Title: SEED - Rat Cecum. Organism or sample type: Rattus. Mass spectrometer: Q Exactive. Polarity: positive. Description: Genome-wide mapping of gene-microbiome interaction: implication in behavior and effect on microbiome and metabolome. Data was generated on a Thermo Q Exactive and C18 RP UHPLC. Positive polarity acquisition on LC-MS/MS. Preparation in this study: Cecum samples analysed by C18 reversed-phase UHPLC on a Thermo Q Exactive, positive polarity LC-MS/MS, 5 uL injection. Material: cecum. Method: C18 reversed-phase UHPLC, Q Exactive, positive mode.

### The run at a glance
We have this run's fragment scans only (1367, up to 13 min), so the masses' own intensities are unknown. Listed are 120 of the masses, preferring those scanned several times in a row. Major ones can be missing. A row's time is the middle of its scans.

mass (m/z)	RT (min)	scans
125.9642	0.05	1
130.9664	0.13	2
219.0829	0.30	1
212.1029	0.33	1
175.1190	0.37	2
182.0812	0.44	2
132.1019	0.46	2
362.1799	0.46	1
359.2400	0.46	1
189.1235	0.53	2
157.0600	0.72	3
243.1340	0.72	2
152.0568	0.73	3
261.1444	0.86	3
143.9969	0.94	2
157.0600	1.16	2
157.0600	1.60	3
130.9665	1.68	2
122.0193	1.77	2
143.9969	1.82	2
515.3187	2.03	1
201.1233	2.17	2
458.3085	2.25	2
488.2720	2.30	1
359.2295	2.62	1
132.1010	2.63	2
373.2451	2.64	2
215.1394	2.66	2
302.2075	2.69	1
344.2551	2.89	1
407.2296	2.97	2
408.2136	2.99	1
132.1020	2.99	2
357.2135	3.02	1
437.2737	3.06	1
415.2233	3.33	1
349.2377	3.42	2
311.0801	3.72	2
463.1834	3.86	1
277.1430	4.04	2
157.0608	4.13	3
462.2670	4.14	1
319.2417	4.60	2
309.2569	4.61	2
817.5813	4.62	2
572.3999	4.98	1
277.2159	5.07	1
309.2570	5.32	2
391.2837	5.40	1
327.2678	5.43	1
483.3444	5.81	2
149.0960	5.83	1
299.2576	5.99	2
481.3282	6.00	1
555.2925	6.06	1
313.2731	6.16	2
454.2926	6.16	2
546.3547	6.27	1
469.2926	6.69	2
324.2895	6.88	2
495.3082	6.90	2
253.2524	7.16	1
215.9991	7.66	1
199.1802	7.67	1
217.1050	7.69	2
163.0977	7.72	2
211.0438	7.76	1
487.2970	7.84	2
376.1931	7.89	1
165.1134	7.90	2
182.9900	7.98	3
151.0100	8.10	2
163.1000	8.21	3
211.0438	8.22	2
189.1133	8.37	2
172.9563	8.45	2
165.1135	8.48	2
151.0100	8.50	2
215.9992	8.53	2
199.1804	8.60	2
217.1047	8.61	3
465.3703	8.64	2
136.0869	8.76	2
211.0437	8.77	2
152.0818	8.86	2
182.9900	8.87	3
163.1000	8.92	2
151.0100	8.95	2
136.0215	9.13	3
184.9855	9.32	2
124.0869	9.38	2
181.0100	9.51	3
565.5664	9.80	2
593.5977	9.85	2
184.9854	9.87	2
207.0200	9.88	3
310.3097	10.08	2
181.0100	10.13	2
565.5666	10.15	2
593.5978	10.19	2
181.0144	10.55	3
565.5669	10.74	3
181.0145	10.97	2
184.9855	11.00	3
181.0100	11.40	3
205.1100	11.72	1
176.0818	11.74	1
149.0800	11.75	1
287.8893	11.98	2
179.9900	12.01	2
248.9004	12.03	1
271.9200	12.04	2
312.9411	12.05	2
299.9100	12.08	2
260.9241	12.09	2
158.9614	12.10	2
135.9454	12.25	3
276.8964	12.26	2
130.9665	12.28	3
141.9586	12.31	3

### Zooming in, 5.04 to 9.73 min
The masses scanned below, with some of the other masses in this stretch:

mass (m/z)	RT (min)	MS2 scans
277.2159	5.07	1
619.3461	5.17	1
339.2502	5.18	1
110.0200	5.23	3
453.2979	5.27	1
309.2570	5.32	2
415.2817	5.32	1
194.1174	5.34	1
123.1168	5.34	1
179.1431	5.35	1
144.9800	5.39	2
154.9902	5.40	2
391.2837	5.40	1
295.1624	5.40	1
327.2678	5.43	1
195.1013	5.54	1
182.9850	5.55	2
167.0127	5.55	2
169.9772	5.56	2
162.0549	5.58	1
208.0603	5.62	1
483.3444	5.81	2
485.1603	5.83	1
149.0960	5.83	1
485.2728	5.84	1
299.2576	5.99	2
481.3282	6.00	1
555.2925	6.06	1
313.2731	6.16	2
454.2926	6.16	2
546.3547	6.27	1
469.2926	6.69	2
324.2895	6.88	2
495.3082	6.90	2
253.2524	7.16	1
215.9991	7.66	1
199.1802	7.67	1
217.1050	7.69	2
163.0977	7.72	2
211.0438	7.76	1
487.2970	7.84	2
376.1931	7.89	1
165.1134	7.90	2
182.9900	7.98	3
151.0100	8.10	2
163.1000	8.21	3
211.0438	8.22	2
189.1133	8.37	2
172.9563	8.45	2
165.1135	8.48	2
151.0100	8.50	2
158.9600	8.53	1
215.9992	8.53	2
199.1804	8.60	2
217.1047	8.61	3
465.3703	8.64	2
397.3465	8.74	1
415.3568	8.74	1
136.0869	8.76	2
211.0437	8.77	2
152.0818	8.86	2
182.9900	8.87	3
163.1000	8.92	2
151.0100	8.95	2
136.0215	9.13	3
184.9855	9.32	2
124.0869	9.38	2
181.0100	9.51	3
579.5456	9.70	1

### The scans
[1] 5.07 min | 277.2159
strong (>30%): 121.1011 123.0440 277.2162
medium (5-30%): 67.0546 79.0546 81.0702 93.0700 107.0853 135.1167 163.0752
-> The ion is C18H29O2+. This scan alone may not settle the call. (p = 0.97).
Fragment ions:
67.0546 C5H7+
79.0546 C6H7+ (C12H22O2 lost)
81.0702 C6H9+ (C12H20O2 lost)
93.0700 C7H9+ (C11H20O2 lost)
107.0853 C8H11+ (C10H18O2 lost)
121.1011 C9H13+ (C9H16O2 lost)
123.0440 C7H7O2+ (C11H22 lost)
135.1167 C10H15+ (C8H14O2 lost)
163.0752 C10H11O2+ (C8H18 lost)
277.2162 C18H29O2+ precursor

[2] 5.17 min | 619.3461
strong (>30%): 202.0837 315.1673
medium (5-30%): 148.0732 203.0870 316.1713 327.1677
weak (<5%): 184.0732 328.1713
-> [M+Na]+ of C33H48N4O6, probably Stercobilinogen, CCC1C(=O)NC(Cc2[nH]c(Cc3[nH]c(CC4NC(=O)C(C)C4CC)c(C)c3CCC(=O)O)c(CCC(=O)O)c2C)C1C. (p = 0.77).
Candidates for C33H48N4O6 [M+Na]+, with the chance of each:
Stercobilinogen, CCC1C(=O)NC(Cc2[nH]c(Cc3[nH]c(CC4NC(=O)C(C)C4CC)c(C)c3CCC(=O)O)c(CCC(=O)O)c2C)C1C (0.77)
other (0.23)
Fragment ions:
148.0732 C7H11NNaO+
202.0837 C10H13NNaO2+

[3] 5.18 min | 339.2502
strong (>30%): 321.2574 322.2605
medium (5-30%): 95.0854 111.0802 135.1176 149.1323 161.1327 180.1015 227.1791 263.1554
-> The ion is C18H36NaO4+. This scan alone may not settle the call.

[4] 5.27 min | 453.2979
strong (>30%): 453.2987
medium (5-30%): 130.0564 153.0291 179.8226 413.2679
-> The ion is C27H42NaO4+. Another ion of the same compound would help confirm this.

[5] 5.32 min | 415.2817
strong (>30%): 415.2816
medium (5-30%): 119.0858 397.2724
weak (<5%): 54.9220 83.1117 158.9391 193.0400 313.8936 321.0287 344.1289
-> Tentative composition C24H40NaO4+.

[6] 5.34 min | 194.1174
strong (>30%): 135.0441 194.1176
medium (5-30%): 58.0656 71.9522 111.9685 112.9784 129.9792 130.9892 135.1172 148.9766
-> C11H16NO2+; most likely C11H16NO2 as [M]+. No structure assigned.

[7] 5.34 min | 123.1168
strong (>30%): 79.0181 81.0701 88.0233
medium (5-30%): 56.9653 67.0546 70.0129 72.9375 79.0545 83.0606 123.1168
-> The ion is C9H15+.

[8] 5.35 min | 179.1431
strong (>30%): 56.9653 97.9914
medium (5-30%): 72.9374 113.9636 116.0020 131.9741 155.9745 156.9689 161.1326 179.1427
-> The ion is C12H19O+. This scan alone may not settle the call. Some main peaks are unassigned, so the spectrum may be mixed.

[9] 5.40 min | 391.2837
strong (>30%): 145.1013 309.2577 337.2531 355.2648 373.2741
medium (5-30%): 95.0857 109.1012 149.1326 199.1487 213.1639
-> Tentatively 12-Ketolithocholic acid, CC(CCC(=O)O)C1CCC2C3CCC4CC(O)CCC4(C)C3CC(=O)C12C (C24H38O4, [M+H]+). (p = 0.65). Class: Steroids and steroid derivatives.
Candidates for C24H38O4 [M+H]+, with the chance of each:
12-Ketolithocholic acid, CC(CCC(=O)O)C1CCC2C3CCC4CC(O)CCC4(C)C3CC(=O)C12C (0.65)
3beta-Hydroxy-11-oxo-5beta-cholan-24-oic Acid, CC(CCC(=O)O)C1CCC2C3CCC4CC(O)CCC4(C)C3C(=O)CC12C (0.04)
7beta-Hydroxy-12-oxo-5beta-cholan-24-oic Acid, CC(CCC(=O)O)C1CCC2C3C(O)CC4CCCCC4(C)C3CC(=O)C12C (0.04)
3a,7k-chenodeoxy-cholic-acid, CC(CCC(=O)O)C1CCC2C3C(=O)CC4CC(O)CCC4(C)C3CCC12C (0.03)
other (0.24)
Fragment ions:
95.0857 C7H11+
109.1012 C8H13+
145.1013 C11H13+
149.1326 C11H17+
199.1487 C15H19+ (C9H20O4 lost)
213.1639 C16H21+ (C8H18O4 lost)
309.2577 C23H33+
337.2531 C24H33O+ (3 H2O lost)
373.2741 C24H37O3+ (H2O lost)

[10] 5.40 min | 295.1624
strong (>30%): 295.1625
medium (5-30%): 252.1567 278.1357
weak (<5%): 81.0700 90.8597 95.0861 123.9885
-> Tentative composition C13H24N2NaO4+. (p = 0.61).
Candidates for C13H24N2O4 [M+Na]+, with the chance of each:
NC(=O)NC(=O)CCCCCCCCCCC(=O)O (in silico) (0.13)
other (0.87)
Fragment ions:
81.0700 C6H9+
95.0861 C7H11+
252.1567 C12H23NNaO3+ (HNCO lost)
278.1357 C13H21NNaO4+ (NH3 lost)
295.1625 C13H24N2NaO4+ precursor

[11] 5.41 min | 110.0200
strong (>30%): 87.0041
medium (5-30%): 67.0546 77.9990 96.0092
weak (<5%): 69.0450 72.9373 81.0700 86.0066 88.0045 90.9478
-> Likely inorganic or metal-containing ion. This scan alone may not settle the call. (p = 0.90)

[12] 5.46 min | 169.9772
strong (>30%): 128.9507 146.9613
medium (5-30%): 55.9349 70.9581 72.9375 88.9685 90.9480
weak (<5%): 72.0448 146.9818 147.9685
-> Likely inorganic or metal-containing ion. (p = 0.80)

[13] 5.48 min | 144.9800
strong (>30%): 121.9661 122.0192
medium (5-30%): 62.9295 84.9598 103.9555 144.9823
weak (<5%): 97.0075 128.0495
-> Likely inorganic or metal-containing ion. (p = 0.80)

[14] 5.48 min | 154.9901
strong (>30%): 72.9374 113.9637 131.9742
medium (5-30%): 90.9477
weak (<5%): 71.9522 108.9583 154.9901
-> Likely inorganic or metal-containing ion. (p = 0.80)

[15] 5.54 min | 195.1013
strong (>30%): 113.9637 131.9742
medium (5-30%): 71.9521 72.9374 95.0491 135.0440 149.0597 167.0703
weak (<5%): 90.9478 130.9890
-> C11H15O3+; most likely C11H14O3 as [M+H]+. No structure assigned. Some main peaks are unassigned, so the spectrum may be mixed.

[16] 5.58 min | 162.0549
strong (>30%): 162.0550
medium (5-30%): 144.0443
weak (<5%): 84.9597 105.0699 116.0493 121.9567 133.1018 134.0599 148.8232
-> C9H8NO2+; most likely C9H7NO2 as [M+H]+. No structure assigned. (p = 0.87).
Fragment ions:
116.0493 C8H6N+ (CH2O2 lost)
134.0599 C8H8NO+ (CO lost)
144.0443 C9H6NO+ (H2O lost)
162.0550 C9H8NO2+ precursor

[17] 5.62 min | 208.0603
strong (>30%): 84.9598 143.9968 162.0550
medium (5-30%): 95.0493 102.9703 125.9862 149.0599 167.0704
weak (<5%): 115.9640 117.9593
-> C10H10NO4+; most likely C10H9NO4 as [M+H]+. No structure assigned. Some main peaks are unassigned, so the spectrum may be mixed.

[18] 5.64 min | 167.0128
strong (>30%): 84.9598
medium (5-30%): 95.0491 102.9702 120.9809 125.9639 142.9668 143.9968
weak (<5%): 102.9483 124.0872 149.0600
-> Likely inorganic or metal-containing ion. (p = 0.80)

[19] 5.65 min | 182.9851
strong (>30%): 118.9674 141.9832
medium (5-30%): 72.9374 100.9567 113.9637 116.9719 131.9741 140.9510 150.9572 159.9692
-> Likely inorganic or metal-containing ion. (p = 0.80)

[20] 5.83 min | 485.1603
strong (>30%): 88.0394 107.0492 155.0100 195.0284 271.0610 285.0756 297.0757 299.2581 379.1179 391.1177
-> C29H25O7+; most likely C29H24O7 as [M+H]+. No structure assigned. (p = 0.73).
Fragment ions:
107.0492 C7H7O+
195.0284 C9H7O5+
271.0610 C15H11O5+
285.0756 C16H13O5+
297.0757 C17H13O5+ (C12H12O2 lost)
379.1179 C22H19O6+ (C7H6O lost)
391.1177 C23H19O6+ (C6H6O lost)

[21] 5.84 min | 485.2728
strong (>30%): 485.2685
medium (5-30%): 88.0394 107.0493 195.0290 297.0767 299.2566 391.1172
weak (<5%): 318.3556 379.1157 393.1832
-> Small ions: 107.0493 C7H7O+, 88.0394 C3H6NO2+. Formula: undetermined. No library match.

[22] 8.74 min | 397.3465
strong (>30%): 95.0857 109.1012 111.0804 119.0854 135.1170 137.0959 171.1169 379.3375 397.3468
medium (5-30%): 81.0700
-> The ion is C28H45O+. (p = 1.00). Class: Steroids and steroid derivatives.
Fragment ions:
81.0700 C6H9+
95.0857 C7H11+
109.1012 C8H13+
111.0804 C7H11O+
119.0854 C9H11+
135.1170 C10H15+
137.0959 C9H13O+
171.1169 C13H15+
379.3375 C28H43+ (H2O lost)
397.3468 C28H45O+ precursor

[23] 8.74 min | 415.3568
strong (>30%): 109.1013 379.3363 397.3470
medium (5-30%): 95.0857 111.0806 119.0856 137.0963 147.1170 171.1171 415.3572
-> The ion is C28H47O2+. (p = 1.00).
Fragment ions:
95.0857 C7H11+
109.1013 C8H13+
111.0806 C7H11O+
119.0856 C9H11+
137.0963 C9H13O+
147.1170 C11H15+
171.1171 C13H15+
379.3363 C28H43+ (2 H2O lost)
397.3470 C28H45O+ (H2O lost)
415.3572 C28H47O2+ precursor

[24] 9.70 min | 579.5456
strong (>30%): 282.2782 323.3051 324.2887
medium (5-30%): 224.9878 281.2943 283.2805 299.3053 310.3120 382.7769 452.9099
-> C36H71N2O3+; most likely C36H70N2O3 as [M+H]+. No structure assigned. (p = 0.94). Class: Fatty Acyls.
Candidates for C36H70N2O3 [M+H]+, with the chance of each:
CCCCCCCCCCCCCCCC(=O)NCCN(C(C)=O)C(=O)CCCCCCCCCCCCCCC (in silico) (0.22)
other (0.78)
Fragment ions:
281.2943 C18H37N2+
282.2782 C18H36NO+
299.3053 C18H39N2O+
323.3051 C20H39N2O+
324.2887 C20H38NO2+

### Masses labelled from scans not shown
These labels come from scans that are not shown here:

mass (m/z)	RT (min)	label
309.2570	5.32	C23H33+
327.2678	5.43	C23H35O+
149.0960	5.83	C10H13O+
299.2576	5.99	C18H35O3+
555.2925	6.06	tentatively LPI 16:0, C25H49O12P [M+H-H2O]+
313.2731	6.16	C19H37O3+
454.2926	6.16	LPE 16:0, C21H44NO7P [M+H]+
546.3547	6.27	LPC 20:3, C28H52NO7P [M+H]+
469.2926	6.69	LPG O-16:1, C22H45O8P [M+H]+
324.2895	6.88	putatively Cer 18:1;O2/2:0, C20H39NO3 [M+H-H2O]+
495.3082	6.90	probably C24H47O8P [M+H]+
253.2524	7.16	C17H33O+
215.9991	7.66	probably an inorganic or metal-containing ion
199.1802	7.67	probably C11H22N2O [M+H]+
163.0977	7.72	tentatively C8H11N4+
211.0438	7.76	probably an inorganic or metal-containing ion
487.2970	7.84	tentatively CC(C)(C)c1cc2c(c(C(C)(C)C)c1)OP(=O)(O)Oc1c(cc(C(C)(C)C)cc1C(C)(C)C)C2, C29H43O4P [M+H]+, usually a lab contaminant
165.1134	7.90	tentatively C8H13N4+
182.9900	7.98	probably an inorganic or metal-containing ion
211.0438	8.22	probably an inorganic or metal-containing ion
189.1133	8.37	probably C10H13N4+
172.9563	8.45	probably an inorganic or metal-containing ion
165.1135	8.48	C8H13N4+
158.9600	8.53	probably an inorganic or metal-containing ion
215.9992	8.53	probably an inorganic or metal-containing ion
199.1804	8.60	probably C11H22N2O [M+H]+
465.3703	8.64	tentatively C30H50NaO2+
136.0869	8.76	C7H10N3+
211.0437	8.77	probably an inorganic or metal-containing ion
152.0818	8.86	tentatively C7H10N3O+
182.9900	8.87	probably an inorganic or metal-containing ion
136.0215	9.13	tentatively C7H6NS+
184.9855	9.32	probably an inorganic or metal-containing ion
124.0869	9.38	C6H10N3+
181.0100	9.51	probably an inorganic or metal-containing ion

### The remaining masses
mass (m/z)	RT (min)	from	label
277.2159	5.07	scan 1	probably C18H29O2+
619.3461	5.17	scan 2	likely Stercobilinogen, C33H48N4O6 [M+Na]+
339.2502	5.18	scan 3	probably C18H36NaO4+
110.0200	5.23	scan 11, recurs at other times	probably an inorganic or metal-containing ion (perhaps background, or a peak's tail)
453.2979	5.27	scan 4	probably C27H42NaO4+
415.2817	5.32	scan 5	tentatively C24H40NaO4+
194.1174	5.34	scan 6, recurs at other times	probably C11H16NO2 [M]+ (perhaps background, or a peak's tail)
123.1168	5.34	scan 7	probably C9H15+
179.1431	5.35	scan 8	probably C12H19O+ (the spectrum may be mixed)
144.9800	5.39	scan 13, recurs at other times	probably an inorganic or metal-containing ion (perhaps background, or a peak's tail)
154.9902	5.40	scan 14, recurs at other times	probably an inorganic or metal-containing ion (perhaps background, or a peak's tail)
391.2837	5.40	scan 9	tentatively 12-Ketolithocholic acid, C24H38O4 [M+H]+
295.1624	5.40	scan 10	tentatively C13H24N2NaO4+
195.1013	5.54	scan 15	probably C11H14O3 [M+H]+ (the spectrum may be mixed)
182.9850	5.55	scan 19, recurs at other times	probably an inorganic or metal-containing ion (perhaps background, or a peak's tail)
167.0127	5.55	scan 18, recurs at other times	probably an inorganic or metal-containing ion (perhaps background, or a peak's tail)
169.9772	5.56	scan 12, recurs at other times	probably an inorganic or metal-containing ion (perhaps background, or a peak's tail)
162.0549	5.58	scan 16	probably C9H7NO2 [M+H]+
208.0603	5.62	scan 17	probably C10H9NO4 [M+H]+ (the spectrum may be mixed)
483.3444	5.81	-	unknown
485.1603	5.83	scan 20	probably C29H24O7 [M+H]+
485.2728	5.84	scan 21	unknown
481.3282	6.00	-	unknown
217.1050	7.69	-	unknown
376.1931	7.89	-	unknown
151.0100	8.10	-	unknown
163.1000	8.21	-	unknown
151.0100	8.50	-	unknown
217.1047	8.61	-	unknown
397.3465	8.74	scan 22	C28H45O+
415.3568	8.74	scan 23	C28H47O2+
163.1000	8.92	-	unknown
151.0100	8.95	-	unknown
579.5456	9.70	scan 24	probably C36H70N2O3 [M+H]+